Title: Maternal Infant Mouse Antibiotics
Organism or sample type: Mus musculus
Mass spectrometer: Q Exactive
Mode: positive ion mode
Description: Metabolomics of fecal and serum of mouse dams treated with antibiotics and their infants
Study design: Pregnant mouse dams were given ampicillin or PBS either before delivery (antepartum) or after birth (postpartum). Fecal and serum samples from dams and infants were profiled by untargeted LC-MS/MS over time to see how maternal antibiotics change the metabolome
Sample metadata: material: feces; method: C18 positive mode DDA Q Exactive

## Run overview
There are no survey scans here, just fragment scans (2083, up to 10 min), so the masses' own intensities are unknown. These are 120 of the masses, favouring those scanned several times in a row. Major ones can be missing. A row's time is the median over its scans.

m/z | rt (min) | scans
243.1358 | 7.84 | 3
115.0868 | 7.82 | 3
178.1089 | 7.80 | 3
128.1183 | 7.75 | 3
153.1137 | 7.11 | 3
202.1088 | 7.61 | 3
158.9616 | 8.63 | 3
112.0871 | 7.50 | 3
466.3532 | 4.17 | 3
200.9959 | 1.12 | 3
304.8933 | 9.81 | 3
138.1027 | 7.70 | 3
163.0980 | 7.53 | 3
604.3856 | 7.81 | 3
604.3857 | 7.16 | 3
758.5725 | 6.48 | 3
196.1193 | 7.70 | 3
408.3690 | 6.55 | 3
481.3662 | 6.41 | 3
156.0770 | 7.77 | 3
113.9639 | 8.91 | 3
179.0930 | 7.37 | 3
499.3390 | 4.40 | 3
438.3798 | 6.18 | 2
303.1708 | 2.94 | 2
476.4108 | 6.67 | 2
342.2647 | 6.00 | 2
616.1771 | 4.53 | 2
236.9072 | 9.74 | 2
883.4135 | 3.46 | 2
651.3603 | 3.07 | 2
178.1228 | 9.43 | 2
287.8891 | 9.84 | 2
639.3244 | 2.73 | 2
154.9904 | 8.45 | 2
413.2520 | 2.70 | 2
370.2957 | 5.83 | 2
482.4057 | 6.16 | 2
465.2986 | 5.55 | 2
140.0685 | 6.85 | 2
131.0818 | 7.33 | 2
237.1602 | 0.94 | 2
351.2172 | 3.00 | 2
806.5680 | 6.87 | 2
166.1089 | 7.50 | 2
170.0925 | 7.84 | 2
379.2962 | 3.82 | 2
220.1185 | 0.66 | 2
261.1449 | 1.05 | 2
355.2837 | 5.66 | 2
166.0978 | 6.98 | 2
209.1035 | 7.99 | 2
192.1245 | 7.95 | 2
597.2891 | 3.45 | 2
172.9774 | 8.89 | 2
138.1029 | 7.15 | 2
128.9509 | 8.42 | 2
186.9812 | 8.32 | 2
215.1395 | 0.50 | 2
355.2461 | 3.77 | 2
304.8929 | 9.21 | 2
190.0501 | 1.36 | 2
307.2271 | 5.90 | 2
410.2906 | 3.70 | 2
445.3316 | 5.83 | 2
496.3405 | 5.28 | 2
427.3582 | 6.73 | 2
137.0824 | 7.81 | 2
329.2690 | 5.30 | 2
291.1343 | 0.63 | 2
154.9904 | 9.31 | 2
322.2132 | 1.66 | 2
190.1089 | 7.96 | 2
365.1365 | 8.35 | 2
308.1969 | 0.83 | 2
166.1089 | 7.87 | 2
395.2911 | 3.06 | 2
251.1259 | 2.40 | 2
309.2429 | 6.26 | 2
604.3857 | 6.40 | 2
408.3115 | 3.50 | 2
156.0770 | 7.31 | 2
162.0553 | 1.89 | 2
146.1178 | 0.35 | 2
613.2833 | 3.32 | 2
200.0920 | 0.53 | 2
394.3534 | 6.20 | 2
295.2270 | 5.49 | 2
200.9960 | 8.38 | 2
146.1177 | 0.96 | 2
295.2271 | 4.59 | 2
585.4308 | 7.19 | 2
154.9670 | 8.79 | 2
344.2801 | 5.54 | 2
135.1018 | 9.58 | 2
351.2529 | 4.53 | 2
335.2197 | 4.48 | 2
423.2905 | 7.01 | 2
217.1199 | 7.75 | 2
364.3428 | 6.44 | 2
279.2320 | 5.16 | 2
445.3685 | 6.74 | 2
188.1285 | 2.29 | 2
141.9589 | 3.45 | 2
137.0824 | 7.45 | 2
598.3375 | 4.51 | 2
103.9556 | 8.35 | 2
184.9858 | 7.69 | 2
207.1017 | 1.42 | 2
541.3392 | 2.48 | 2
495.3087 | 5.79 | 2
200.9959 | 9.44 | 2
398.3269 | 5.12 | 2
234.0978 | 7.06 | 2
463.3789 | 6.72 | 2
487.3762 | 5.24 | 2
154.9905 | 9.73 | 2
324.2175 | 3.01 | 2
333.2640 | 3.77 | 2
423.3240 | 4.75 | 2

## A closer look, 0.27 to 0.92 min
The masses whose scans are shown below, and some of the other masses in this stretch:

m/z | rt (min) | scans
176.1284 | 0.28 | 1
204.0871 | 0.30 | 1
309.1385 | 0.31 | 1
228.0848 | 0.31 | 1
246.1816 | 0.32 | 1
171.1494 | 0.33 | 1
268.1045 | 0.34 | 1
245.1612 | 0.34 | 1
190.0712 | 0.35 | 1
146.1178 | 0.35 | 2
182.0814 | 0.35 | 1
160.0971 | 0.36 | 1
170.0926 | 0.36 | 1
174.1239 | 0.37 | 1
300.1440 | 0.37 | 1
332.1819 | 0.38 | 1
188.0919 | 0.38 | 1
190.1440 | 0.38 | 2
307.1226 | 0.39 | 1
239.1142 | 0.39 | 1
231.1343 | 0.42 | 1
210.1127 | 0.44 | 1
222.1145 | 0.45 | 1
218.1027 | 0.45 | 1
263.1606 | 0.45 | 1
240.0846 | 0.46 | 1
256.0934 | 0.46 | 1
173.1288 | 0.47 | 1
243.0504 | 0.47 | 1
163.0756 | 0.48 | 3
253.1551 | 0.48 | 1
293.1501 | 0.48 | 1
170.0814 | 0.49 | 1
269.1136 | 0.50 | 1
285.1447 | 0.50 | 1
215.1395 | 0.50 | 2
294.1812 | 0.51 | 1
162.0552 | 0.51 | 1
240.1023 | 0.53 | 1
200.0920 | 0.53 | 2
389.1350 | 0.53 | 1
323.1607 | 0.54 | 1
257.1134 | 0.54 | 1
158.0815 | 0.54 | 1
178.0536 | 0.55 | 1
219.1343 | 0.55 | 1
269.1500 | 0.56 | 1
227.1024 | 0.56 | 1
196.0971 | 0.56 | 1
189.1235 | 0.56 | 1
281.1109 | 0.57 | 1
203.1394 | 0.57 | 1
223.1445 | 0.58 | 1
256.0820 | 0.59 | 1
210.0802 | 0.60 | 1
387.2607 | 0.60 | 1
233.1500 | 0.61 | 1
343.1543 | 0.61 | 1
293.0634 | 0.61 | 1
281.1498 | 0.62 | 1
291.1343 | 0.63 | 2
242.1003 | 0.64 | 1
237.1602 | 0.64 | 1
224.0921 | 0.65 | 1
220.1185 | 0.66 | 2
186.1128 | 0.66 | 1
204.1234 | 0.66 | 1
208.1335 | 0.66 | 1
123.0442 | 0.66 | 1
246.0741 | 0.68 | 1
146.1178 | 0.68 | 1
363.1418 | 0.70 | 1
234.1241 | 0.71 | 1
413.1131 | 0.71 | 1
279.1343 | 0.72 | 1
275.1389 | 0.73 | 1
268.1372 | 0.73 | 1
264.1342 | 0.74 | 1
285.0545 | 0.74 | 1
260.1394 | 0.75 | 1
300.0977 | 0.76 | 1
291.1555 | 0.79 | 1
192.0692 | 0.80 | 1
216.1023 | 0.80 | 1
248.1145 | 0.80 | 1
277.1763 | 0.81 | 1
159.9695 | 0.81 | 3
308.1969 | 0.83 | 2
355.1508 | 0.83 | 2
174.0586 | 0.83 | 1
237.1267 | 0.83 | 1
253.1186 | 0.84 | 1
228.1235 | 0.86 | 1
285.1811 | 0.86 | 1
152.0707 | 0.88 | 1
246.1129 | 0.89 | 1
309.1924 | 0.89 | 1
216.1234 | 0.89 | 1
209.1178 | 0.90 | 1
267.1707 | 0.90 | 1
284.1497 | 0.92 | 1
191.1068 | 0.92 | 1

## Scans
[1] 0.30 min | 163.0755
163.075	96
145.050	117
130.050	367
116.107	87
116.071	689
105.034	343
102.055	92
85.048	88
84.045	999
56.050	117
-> Ion formula C10H11O2+; adduct and structure open. This scan alone may not settle the call. Some main peaks are unassigned, so the spectrum may be mixed.

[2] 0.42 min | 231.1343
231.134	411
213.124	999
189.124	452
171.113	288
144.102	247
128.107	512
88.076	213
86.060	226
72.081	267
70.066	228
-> Ion formula C10H19N2O4+; adduct and structure open. Confidence 0.95.
Annotated peaks: 70.066: C4H8N+ | 72.081: C4H10N+ | 86.060: C4H8NO+ | 88.076: C4H10NO+ | 128.107: C7H14NO+ | 144.102: C7H14NO2+ (loss of C3H5NO2) | 171.113: C8H15N2O2+ (loss of C2H4O2) | 189.124: C8H17N2O3+ (loss of C2H2O) | 213.124: C10H17N2O3+ (loss of H2O) | 231.134: precursor

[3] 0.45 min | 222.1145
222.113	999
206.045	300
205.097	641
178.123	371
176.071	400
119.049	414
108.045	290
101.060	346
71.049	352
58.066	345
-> Ion formula probably C12H16NO3+. Confidence 0.70.
Annotated peaks: 58.066: C3H8N+ | 71.049: C4H7O+ | 101.060: C5H9O2+ | 108.045: C6H6NO+ | 119.049: C8H7O+ | 176.071: C10H10NO2+ (loss of C2H6O) | 178.123: C11H16NO+ (loss of CO2) | 222.113: precursor

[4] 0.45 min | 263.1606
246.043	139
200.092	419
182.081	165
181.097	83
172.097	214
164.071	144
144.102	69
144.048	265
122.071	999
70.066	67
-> Ion formula probably C11H23N2O5+. Another ion of the same compound would help confirm this.

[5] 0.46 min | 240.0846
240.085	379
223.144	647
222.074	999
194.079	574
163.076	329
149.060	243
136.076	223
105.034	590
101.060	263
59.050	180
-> C9H15NNaO5+; most likely C9H15NO5 as [M+Na]+. No structure assigned. Confidence 0.80.
Annotated peaks: 59.050: C3H7O+ | 101.060: C5H9O2+ | 105.034: C7H5O+ | 136.076: C8H10NO+ | 149.060: C9H9O2+ | 194.079: C8H13NNaO3+ (loss of CH2O2) | 222.074: C9H13NNaO4+ (loss of H2O) | 240.085: precursor

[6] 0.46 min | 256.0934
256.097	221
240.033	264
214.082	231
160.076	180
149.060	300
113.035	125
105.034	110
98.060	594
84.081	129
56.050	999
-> Level 4: C10H13N3O5 | [M+H]+.
Annotated peaks: 56.050: C3H6N+ | 84.081: C5H10N+ | 98.060: C5H8NO+ | 105.034: C7H5O+ | 113.035: C4H5N2O2+ | 149.060: C9H9O2+ | 214.082: C8H12N3O4+ (loss of C2H2O)

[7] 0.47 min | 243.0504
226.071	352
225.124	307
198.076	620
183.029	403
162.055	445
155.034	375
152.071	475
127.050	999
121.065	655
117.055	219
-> Precursor loses C2H4O2 to 183.029. By mass alone: 155.034 C7H7O4+, 127.050 C5H7N2O2+, 117.055 C5H9O3+. No formula scored well. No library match.

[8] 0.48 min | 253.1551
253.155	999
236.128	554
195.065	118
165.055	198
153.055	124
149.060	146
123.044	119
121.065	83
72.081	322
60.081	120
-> Likely N-(4-aminobutyl)-3-(3,4-dihydroxyphenyl)propanimidic acid, NCCCCNC(=O)CCc1ccc(O)c(O)c1 (C13H20N2O3, [M+H]+). Confidence 0.70. Likely class: Phenols.
Possible structures for C13H20N2O3 [M+H]+ (probability): N-(4-aminobutyl)-3-(3,4-dihydroxyphenyl)propanimidic acid, NCCCCNC(=O)CCc1ccc(O)c(O)c1: 70% | something else: 30%
Annotated peaks: 60.081: C3H10N+ | 72.081: C4H10N+ from *CCCCN | 121.065: C8H9O+ | 123.044: C7H7O2+ from *Cc1ccc(O)c(O)c1 | 149.060: C9H9O2+ | 153.055: C8H9O3+ | 165.055: C9H9O3+ from *C(=O)CCc1ccc(O)c(O)c1 | 236.128: C13H18NO3+ (loss of NH3) | 253.155: precursor

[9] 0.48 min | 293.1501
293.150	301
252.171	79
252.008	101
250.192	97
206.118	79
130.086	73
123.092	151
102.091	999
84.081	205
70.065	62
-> Ion formula probably C15H21N2O4+. Another ion of the same compound would help confirm this. Confidence 0.69.
Annotated peaks: 70.065: C4H8N+ | 84.081: C5H10N+ | 102.091: C5H12NO+ | 123.092: C7H11N2+ | 130.086: C6H12NO2+ | 206.118: C12H16NO2+ (loss of C3H5NO2) | 293.150: precursor

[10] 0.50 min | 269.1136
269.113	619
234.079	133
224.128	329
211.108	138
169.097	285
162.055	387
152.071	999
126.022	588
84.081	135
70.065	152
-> C12H17N2O5+; most likely C12H16N2O5 as [M+H]+. No structure assigned. Confidence 0.74.
Annotated peaks: 70.065: C4H8N+ | 84.081: C5H10N+ | 152.071: C8H10NO2+ | 162.055: C9H8NO2+ | 169.097: C8H13N2O2+ | 211.108: C10H15N2O3+ (loss of C2H2O2) | 269.113: precursor

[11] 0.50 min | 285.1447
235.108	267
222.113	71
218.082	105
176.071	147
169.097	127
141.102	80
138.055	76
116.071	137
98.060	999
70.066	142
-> Ion formula probably C13H21N2O5+. Confidence 0.59.
Annotated peaks: 70.066: C4H8N+ | 98.060: C5H8NO+ | 116.071: C5H10NO2+ | 138.055: C7H8NO2+ | 141.102: C7H13N2O+ | 169.097: C8H13N2O2+ | 176.071: C10H10NO2+ | 218.082: C12H12NO3+ | 222.113: C12H16NO3+ (loss of CH5NO2) | 235.108: C12H15N2O3+

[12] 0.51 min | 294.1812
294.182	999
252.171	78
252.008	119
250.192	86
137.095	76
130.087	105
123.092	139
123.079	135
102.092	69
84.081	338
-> Ion formula probably C15H24N3O3+. This scan alone may not settle the call. Confidence 0.73.
Possible structures for C15H23N3O3 [M+H]+ (probability): Lysylphenylalanine, NCCCCC(N)C(=O)NC(Cc1ccccc1)C(=O)O: 8% | phenylalanyllysine, NCCCCC(NC(=O)C(N)Cc1ccccc1)C(=O)O: 8% | something else: 84%
Annotated peaks: 84.081: C5H10N+ | 102.092: C5H12NO+ | 123.079: C6H9N3+• | 123.092: C7H11N2+ | 130.087: C6H12NO2+ | 137.095: C7H11N3+• | 250.192: C14H24N3O+ (loss of CO2) | 252.171: C13H22N3O2+ (loss of C2H2O) | 294.182: precursor

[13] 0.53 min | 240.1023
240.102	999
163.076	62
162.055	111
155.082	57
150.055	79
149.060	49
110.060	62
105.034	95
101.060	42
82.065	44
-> Ion formula probably C15H14NO2+. Confidence 0.70.
Annotated peaks: 82.065: C5H8N+ | 101.060: C5H9O2+ | 105.034: C7H5O+ | 110.060: C6H8NO+ | 149.060: C9H9O2+ (loss of C6H5N) | 150.055: C8H8NO2+ (loss of C7H6) | 162.055: C9H8NO2+ (loss of C6H6) | 163.076: C10H11O2+ (loss of C5H3N) | 240.102: precursor

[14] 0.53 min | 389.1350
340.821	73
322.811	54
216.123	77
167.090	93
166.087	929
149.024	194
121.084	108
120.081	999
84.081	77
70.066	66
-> Tentative formulas, best first: C19H21N2O7+, score 0.60. Top candidate: [M+H]+ of C19H20N2O7. If C19H21N2O7+: peaks explained: 166.087 C9H12NO2+, 149.024 C8H5O3+, 120.081 C8H10N+, 84.081 C5H10N+, 70.066 C4H8N+. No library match.

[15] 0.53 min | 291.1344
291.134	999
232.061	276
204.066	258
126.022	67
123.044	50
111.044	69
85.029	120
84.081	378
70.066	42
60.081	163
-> Ion formula probably C15H19N2O4+. Confidence 0.57.
Annotated peaks: 60.081: C3H10N+ | 70.066: C4H8N+ | 84.081: C5H10N+ | 85.029: C4H5O2+ | 111.044: C6H7O2+ | 123.044: C7H7O2+ | 204.066: C11H10NO3+ (loss of C4H9NO) | 232.061: C12H10NO4+ (loss of C3H9N) | 291.134: precursor

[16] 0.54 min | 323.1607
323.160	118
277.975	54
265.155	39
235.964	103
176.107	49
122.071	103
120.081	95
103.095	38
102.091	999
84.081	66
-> C16H23N2O5+; most likely C16H22N2O5 as [M+H]+. No structure assigned. Confidence 0.76.
Annotated peaks: 84.081: C5H10N+ | 102.091: C5H12NO+ | 120.081: C8H10N+ | 176.107: C11H14NO+ | 323.160: precursor

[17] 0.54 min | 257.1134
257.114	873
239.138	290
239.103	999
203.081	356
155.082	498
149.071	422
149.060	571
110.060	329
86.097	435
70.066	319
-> C11H17N2O5+; most likely C11H16N2O5 as [M+H]+. No structure assigned. Confidence 0.88.
Possible structures for C11H16N2O5 [M+H]+ (probability): Cc1[nH]c(=O)c(C)nc1C1OC(CO)C(O)C1O: 6% | 1-(beta-Ribofuranosyl)-1,4-dihydronicotinamide, NC(=O)C1=CN(C2OC(CO)C(O)C2O)C=CC1: 5% | 6-(hydroxymethyl)-3-(pyridin-2-ylamino)oxane-2,4,5-triol, OCC1OC(O)C(Nc2ccccn2)C(O)C1O: 5% | something else: 84%
Annotated peaks: 70.066: C4H8N+ | 86.097: C5H12N+ | 110.060: C6H8NO+ | 149.060: C9H9O2+ | 149.071: C8H9N2O+ | 155.082: C7H11N2O2+ | 203.081: C11H11N2O2+ (loss of 3 H2O) | 239.103: C11H15N2O4+ (loss of H2O) | 257.114: precursor

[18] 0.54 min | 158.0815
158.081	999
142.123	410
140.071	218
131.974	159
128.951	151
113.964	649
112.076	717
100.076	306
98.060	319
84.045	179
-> C7H12NO3+; most likely C7H11NO3 as [M+H]+. No structure assigned. Confidence 0.79.
Annotated peaks: 84.045: C4H6NO+ (loss of C3H6O2) | 98.060: C5H8NO+ (loss of C2H4O2) | 100.076: C5H10NO+ (loss of C2H2O2) | 112.076: C6H10NO+ (loss of CH2O2) | 140.071: C7H10NO2+ (loss of H2O) | 158.081: precursor

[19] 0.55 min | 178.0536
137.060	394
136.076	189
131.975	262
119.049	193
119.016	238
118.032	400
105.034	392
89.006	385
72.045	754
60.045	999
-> C6H12NO3S+; most likely C6H11NO3S as [M+H]+. No structure assigned. Confidence 0.76.
Possible structures for C6H11NO3S [M+H]+ (probability): 3-(acetamidomethylsulfanyl)propanoic acid, CC(=O)NCSCCC(=O)O: 31% | something else: 69%
Annotated peaks: 60.045: C2H6NO+ | 72.045: C3H6NO+ | 89.006: C3H5OS+ (loss of C3H7NO2) | 118.032: C4H8NOS+ (loss of C2H4O2) | 119.016: C4H7O2S+ (loss of C2H5NO)

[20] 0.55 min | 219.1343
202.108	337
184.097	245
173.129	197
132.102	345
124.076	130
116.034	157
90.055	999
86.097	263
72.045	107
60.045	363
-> C9H19N2O4+; most likely C9H18N2O4 as [M+H]+. No structure assigned. Confidence 0.95. Likely class: Carboxylic acids and derivatives.
Possible structures for C9H18N2O4 [M+H]+ (probability): Pantothenamide, CC(C)(CO)C(O)C(=O)NCCC(N)=O: 47% | CC(C)(CN)C(O)C(=O)NCCC(=O)O: 4% | something else: 49%
Annotated peaks: 60.045: C2H6NO+ | 72.045: C3H6NO+ | 86.097: C5H12N+ | 90.055: C3H8NO2+ | 116.034: C4H6NO3+ | 124.076: C7H10NO+ | 132.102: C6H14NO2+ (loss of C3H5NO2) | 173.129: C8H17N2O2+ (loss of CH2O2) | 184.097: C9H14NO3+ (loss of H2O + NH3) | 202.108: C9H16NO4+ (loss of NH3)

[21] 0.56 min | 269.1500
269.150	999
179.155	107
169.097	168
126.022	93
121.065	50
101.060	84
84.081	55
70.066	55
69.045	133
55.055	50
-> Ion formula probably C13H21N2O4+. Confidence 0.70.
Annotated peaks: 55.055: C4H7+ | 69.045: C3H5N2+ | 70.066: C4H8N+ | 84.081: C5H10N+ | 101.060: C5H9O2+ | 121.065: C8H9O+ | 169.097: C8H13N2O2+ | 179.155: C11H19N2+ (loss of C2H2O4) | 269.150: precursor

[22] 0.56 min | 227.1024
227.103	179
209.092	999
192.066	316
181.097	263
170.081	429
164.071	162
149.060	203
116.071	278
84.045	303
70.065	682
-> Tentatively PyroGlu-Pro, O=C1CCC(C(=O)N2CCCC2C(=O)O)N1 or a related isomer (C10H14N2O4, [M+H]+). Confidence 0.65. Likely class: Carboxylic acids and derivatives.
Annotated peaks: 70.065: C4H8N+ | 84.045: C4H6NO+ | 116.071: C5H10NO2+ | 149.060: C9H9O2+ (loss of CH6N2O2) | 164.071: C9H10NO2+ (loss of CH5NO2) | 170.081: C8H12NO3+ (loss of C2H3NO) | 181.097: C9H13N2O2+ (loss of CH2O2) | 192.066: C10H10NO3+ (loss of H2O + NH3) | 209.092: C10H13N2O3+ (loss of H2O) | 227.103: precursor

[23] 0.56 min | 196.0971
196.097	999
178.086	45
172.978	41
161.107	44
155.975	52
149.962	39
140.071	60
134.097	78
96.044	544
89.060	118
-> Ion formula C10H14NO3+; adduct and structure open. Confidence 1.00.
Annotated peaks: 89.060: C4H9O2+ | 96.044: C5H6NO+ | 134.097: C9H12N+ (loss of CH2O3) | 140.071: C7H10NO2+ (loss of C3H4O) | 178.086: C10H12NO2+ (loss of H2O) | 196.097: precursor

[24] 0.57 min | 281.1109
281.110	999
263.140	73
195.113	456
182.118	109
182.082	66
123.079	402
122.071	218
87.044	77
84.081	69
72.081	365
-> By mass alone: 122.071 C6H8N3+, 87.044 C4H7O2+, 84.081 C5H10N+, 72.081 C4H10N+. Possible markers: 84.081 (lysine or pipecolate immonium). No formula scored well. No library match.

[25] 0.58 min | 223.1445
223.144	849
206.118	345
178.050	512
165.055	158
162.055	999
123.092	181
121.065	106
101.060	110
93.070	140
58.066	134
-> C12H19N2O2+; most likely C12H15NO2 as [M+NH4]+. No structure assigned.

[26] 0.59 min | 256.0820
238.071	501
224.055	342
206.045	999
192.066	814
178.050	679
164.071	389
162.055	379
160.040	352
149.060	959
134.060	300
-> C11H14NO6+; most likely C11H13NO6 as [M+H]+. No structure assigned. Confidence 0.97.
Annotated peaks: 134.060: C8H8NO+ | 149.060: C9H9O2+ | 160.040: C9H6NO2+ | 162.055: C9H8NO2+ (loss of C2H6O4) | 164.071: C9H10NO2+ (loss of C2H4O4) | 178.050: C9H8NO3+ (loss of C2H6O3) | 192.066: C10H10NO3+ (loss of CH2O2 + H2O) | 206.045: C10H8NO4+ | 224.055: C10H10NO5+ (loss of CH4O) | 238.071: C11H12NO5+ (loss of H2O)

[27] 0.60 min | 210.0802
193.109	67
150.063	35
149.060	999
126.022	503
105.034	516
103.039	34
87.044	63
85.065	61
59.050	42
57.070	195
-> C7H16NO4S+; most likely C7H15NO4S as [M+H]+. No structure assigned. Confidence 0.94. Likely class: Fatty Acyls.
Possible structures for C7H15NO4S [M+H]+ (probability): Tau-C5:0, CCCCC(=O)NCCS(=O)(=O)O (in silico): 6% | CC(C)CC(=O)NCCS(=O)(=O)O (in silico): 5% | something else: 89%
Annotated peaks: 57.070: C4H9+ | 59.050: C3H7O+ | 85.065: C5H9O+ | 87.044: C4H7O2+ | 105.034: C7H5O+ | 126.022: C2H8NO3S+ (loss of C5H8O)

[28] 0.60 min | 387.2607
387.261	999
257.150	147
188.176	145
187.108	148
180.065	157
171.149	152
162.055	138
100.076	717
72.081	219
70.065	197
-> Ion formula probably C18H35N4O5+. Confidence 0.83.
Annotated peaks: 70.065: C4H8N+ | 72.081: C4H10N+ | 100.076: C5H10NO+ | 162.055: C9H8NO2+ | 171.149: C9H19N2O+ | 180.065: C9H10NO3+ | 187.108: C8H15N2O3+ | 188.176: C9H22N3O+ | 257.150: C12H21N2O4+ | 387.261: precursor

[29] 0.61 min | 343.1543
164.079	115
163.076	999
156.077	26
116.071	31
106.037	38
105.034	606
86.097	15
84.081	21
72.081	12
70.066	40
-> Tentatively Di(propylene glycol) dibenzoate, CC(COCC(C)OC(=O)c1ccccc1)OC(=O)c1ccccc1 (C20H22O5, [M+H]+). Confidence 0.61. Likely class: Benzene and substituted derivatives.
Possible structures for C20H22O5 [M+H]+ (probability): Di(propylene glycol) dibenzoate, CC(COCC(C)OC(=O)c1ccccc1)OC(=O)c1ccccc1: 61% | 2-(2-benzoyloxypropoxy)propyl benzoate, CC(COC(=O)c1ccccc1)OCC(C)OC(=O)c1ccccc1: 11% | 3-(3-benzoyloxypropoxy)propyl benzoate, O=C(OCCCOCCCOC(=O)c1ccccc1)c1ccccc1: 10% | 2-(1-benzoyloxypropan-2-yloxy)propyl benzoate, CC(COC(=O)c1ccccc1)OC(C)COC(=O)c1ccccc1: 9% | something else: 9%
Annotated peaks: 105.034: C7H5O+ | 163.076: C10H11O2+

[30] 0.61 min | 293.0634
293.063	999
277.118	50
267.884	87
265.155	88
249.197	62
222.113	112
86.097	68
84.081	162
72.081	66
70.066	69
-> By mass alone: 86.097 C5H12N+, 84.081 C5H10N+, 72.081 C4H10N+, 70.066 C4H8N+. Possible markers: 86.097 (leucine or isoleucine immonium), 84.081 (lysine or pipecolate immonium), 70.066 (proline immonium). No formula scored well. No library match.

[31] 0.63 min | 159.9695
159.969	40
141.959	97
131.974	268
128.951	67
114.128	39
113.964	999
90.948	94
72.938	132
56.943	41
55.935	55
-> Reads as inorganic or metal-containing ion. Confidence 0.80.

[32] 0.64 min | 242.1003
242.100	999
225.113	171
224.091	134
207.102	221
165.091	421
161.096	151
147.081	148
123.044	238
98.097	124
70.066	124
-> Ion formula C9H17NNaO5+; adduct and structure open. This scan alone may not settle the call.

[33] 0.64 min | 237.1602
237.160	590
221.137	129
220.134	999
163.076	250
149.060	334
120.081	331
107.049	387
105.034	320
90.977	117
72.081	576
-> Tentatively N-(4-aminobutyl)-3-(4-hydroxyphenyl)propanimidic acid, NCCCCNC(=O)CCc1ccc(O)cc1 (C13H20N2O2, [M+H]+). Confidence 0.52.
Possible structures for C13H20N2O2 [M+H]+ (probability): N-(4-aminobutyl)-3-(4-hydroxyphenyl)propanimidic acid, NCCCCNC(=O)CCc1ccc(O)cc1: 52% | N-(4-aminobutyl)-3-(2-hydroxyphenyl)propanamide, NCCCCNC(=O)CCc1ccccc1O: 9% | something else: 39%
Annotated peaks: 72.081: C4H10N+ | 105.034: C7H5O+ | 107.049: C7H7O+ | 120.081: C8H10N+ | 149.060: C9H9O2+ (loss of C4H12N2) | 163.076: C10H11O2+ (loss of C3H10N2) | 220.134: C13H18NO2+ (loss of NH3) | 237.160: precursor

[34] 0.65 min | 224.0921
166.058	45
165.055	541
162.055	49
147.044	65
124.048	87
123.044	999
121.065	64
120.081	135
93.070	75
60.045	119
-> C11H14NO4+; most likely C11H13NO4 as [M+H]+. No structure assigned. Confidence 0.99.
Possible structures for C11H13NO4 [M+H]+ (probability): 3-acetamido-3-(4-hydroxyphenyl)propanoic acid, CC(=O)NC(CC(=O)O)c1ccc(O)cc1 (in silico): 12% | something else: 88%
Annotated peaks: 60.045: C2H6NO+ | 93.070: C7H9+ | 120.081: C8H10N+ | 121.065: C8H9O+ | 123.044: C7H7O2+ | 147.044: C9H7O2+ (loss of C2H7NO2) | 162.055: C9H8NO2+ (loss of C2H6O2) | 165.055: C9H9O3+ (loss of C2H5NO)

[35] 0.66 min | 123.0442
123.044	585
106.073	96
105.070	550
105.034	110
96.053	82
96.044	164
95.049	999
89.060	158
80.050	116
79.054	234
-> Ion formula probably C7H7O2+. Confidence 0.77.
Annotated peaks: 79.054: C6H7+ (loss of CO2) | 95.049: C6H7O+ (loss of CO) | 105.034: C7H5O+ (loss of H2O) | 123.044: precursor

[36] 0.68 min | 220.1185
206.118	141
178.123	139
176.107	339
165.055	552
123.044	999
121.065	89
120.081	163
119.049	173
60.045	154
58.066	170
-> Ion formula probably C9H18NO5+. Confidence 0.51.
Annotated peaks: 58.066: C3H8N+ | 60.045: C2H6NO+ | 119.049: C8H7O+ | 120.081: C8H10N+ | 121.065: C8H9O+ | 123.044: C7H7O2+

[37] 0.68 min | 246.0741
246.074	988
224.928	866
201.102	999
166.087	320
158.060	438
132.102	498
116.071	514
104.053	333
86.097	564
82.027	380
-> Elutes with scan 34, and the two masses fit one molecule, C11H13NO4, as [M+H]+ there and [M+Na]+ here. So this ion is probably C11H13NNaO4+.

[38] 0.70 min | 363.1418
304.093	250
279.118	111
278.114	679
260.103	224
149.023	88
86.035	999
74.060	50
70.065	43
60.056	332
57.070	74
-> By mass alone: 74.060 C3H8NO+, 57.070 C4H9+. No formula scored well. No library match.

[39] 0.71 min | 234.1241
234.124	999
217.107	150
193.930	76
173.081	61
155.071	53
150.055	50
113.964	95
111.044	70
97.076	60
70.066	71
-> Ion formula probably C12H16N3O2+. This scan alone may not settle the call.

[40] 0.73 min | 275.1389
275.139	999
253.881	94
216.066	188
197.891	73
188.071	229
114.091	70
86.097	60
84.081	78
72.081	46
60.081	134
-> Precursor loses C3H9N to 216.066. By mass alone: 114.091 C6H12NO+, 86.097 C5H12N+, 84.081 C5H10N+, 72.081 C4H10N+, 60.081 C3H10N+. Possible markers: 86.097 (leucine or isoleucine immonium), 84.081 (lysine or pipecolate immonium). Tentative formulas, best first: C15H19N2O3+, score 0.20. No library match.

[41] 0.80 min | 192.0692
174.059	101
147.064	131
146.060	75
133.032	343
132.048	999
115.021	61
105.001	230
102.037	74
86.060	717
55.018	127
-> Ion formula C7H14NO3S+; adduct and structure open. Confidence 0.99. Likely class: Carboxylic acids and derivatives.
Annotated peaks: 55.018: C3H3O+ | 86.060: C4H8NO+ | 102.037: C4H8NS+ (loss of C3H6O3) | 105.001: C3H5O2S+ (loss of C4H9NO) | 115.021: C5H7OS+ (loss of C2H7NO2) | 132.048: C5H10NOS+ (loss of C2H4O2) | 133.032: C5H9O2S+ (loss of C2H5NO) | 174.059: C7H12NO2S+ (loss of H2O)

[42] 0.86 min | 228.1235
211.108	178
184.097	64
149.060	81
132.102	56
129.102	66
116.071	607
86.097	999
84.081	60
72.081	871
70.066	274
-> Ion formula C11H18NO4+; adduct and structure open. Confidence 0.94. Likely class: Carboxylic acids and derivatives.
Annotated peaks: 70.066: C4H8N+ | 72.081: C4H10N+ | 84.081: C5H10N+ | 86.097: C5H12N+ | 116.071: C5H10NO2+ | 132.102: C6H14NO2+ (loss of C5H4O2) | 149.060: C9H9O2+ | 184.097: C9H14NO3+ (loss of C2H4O)

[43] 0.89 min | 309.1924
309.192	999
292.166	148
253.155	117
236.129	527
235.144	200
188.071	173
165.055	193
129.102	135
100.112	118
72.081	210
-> Level 4: C15H24N4O3 | [M+H]+.
Annotated peaks: 72.081: C4H10N+ | 100.112: C6H14N+ | 129.102: C6H13N2O+ | 165.055: C9H9O3+ | 235.144: C13H19N2O2+ (loss of C2H6N2O) | 236.129: C13H18NO3+ (loss of C2H7N3) | 253.155: C13H21N2O3+ (loss of C2H4N2) | 292.166: C15H22N3O3+ (loss of NH3) | 309.192: precursor

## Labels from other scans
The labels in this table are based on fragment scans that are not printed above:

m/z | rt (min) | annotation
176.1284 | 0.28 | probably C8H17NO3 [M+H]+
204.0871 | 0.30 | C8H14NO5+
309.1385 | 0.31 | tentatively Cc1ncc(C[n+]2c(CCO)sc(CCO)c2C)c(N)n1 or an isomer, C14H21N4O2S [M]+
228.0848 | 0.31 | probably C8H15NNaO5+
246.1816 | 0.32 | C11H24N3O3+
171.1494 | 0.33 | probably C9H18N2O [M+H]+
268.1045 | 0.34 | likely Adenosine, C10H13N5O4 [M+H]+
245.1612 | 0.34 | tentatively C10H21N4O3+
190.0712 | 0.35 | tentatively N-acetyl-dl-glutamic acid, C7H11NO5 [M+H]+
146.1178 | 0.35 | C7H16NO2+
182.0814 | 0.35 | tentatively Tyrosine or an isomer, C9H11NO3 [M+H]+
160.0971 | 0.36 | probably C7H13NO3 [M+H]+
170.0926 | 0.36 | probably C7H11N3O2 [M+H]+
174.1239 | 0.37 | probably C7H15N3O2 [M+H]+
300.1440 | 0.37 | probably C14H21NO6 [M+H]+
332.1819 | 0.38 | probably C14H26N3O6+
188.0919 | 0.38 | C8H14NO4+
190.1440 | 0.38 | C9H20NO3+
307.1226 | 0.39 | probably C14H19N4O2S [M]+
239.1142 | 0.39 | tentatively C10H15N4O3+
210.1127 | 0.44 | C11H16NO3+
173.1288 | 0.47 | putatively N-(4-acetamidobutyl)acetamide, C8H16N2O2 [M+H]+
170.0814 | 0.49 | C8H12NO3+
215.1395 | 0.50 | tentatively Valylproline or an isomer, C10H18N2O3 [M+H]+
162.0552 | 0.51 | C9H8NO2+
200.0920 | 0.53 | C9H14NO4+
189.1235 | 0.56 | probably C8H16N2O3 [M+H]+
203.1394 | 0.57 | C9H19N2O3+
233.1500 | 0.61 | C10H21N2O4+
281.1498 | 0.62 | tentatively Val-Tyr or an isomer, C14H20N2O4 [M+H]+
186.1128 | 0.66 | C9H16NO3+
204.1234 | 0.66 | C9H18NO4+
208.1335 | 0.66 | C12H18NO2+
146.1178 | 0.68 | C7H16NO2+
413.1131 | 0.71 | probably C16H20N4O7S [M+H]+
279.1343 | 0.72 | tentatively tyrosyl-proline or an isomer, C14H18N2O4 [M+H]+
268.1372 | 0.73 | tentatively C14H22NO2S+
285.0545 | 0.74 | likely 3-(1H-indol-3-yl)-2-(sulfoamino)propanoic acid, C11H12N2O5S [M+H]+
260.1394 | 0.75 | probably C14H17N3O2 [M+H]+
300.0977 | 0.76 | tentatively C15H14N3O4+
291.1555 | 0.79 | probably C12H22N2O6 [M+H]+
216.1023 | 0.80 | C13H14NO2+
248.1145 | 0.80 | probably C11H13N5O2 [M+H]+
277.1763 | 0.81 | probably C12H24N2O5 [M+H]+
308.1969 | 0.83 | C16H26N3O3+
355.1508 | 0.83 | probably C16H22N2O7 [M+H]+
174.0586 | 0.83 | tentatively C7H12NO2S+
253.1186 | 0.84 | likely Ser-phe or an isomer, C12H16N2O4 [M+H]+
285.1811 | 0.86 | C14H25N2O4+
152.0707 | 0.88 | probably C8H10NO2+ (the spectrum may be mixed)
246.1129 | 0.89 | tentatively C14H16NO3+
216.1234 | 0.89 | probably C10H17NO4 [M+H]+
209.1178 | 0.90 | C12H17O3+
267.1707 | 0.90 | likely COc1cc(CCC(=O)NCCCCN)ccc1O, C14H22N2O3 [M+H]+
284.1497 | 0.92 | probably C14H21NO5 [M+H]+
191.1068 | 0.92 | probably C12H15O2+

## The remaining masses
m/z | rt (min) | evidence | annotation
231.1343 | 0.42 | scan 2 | C10H19N2O4+
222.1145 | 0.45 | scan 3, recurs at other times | tentatively C12H16NO3+ (perhaps background, or a peak's tail)
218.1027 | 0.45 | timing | probably [M+H]+ of the molecule that gives 240.0846 (C9H15NO5)
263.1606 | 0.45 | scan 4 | tentatively C11H23N2O5+
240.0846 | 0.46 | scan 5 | probably C9H15NO5 [M+Na]+
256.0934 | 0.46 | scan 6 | probably C10H13N3O5 [M+H]+
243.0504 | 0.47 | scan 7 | unknown
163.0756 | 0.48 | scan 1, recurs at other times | probably C10H11O2+ (the spectrum may be mixed) (perhaps background, or a peak's tail)
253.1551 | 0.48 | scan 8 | likely N-(4-aminobutyl)-3-(3,4-dihydroxyphenyl)propanimidic acid, C13H20N2O3 [M+H]+
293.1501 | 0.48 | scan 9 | tentatively C15H21N2O4+
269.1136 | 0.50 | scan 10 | probably C12H16N2O5 [M+H]+
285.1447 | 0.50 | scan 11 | tentatively C13H21N2O5+
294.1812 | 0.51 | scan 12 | tentatively C15H24N3O3+
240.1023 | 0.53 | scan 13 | tentatively C15H14NO2+
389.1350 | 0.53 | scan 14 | unknown
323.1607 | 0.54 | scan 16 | probably C16H22N2O5 [M+H]+
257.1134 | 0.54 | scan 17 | probably C11H16N2O5 [M+H]+
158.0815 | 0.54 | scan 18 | probably C7H11NO3 [M+H]+
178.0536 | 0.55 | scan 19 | probably C6H11NO3S [M+H]+
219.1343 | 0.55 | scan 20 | probably C9H18N2O4 [M+H]+
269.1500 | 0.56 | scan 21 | tentatively C13H21N2O4+
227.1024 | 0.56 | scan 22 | tentatively PyroGlu-Pro or an isomer, C10H14N2O4 [M+H]+
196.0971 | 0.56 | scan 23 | C10H14NO3+
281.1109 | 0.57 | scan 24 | unknown
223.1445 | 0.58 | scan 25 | probably C12H15NO2 [M+NH4]+
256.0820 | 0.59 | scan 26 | probably C11H13NO6 [M+H]+
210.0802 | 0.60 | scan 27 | probably C7H15NO4S [M+H]+
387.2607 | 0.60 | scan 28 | tentatively C18H35N4O5+
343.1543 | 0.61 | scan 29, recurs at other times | tentatively Di(propylene glycol) dibenzoate, C20H22O5 [M+H]+, usually a lab contaminant (perhaps background, or a peak's tail)
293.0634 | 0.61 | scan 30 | unknown
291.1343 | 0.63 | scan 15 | tentatively C15H19N2O4+
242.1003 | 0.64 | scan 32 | probably C9H17NNaO5+
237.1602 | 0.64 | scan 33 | tentatively N-(4-aminobutyl)-3-(4-hydroxyphenyl)propanimidic acid, C13H20N2O2 [M+H]+
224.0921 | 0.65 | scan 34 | probably C11H13NO4 [M+H]+
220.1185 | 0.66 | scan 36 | tentatively C9H18NO5+
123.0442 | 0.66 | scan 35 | tentatively C7H7O2+
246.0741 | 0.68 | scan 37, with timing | probably [M+Na]+ of the molecule that gives 224.0921 (C11H13NO4)
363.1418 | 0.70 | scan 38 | unknown
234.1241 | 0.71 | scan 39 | tentatively C12H16N3O2+
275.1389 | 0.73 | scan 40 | unknown
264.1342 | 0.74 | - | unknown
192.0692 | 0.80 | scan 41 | C7H14NO3S+
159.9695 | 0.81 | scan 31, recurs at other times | probably an inorganic or metal-containing ion (perhaps background, or a peak's tail)
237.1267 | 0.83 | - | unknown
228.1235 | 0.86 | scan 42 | C11H18NO4+
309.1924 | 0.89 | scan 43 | probably C15H24N4O3 [M+H]+

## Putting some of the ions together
- At 0.46 min, 2 masses probably come from one molecule, C9H15NO5: 240.0846 [M+Na]+ and 218.1027 [M+H]+.
- At 0.65 min, 2 masses probably come from one molecule, C11H13NO4: 224.0921 [M+H]+ and 246.0741 [M+Na]+.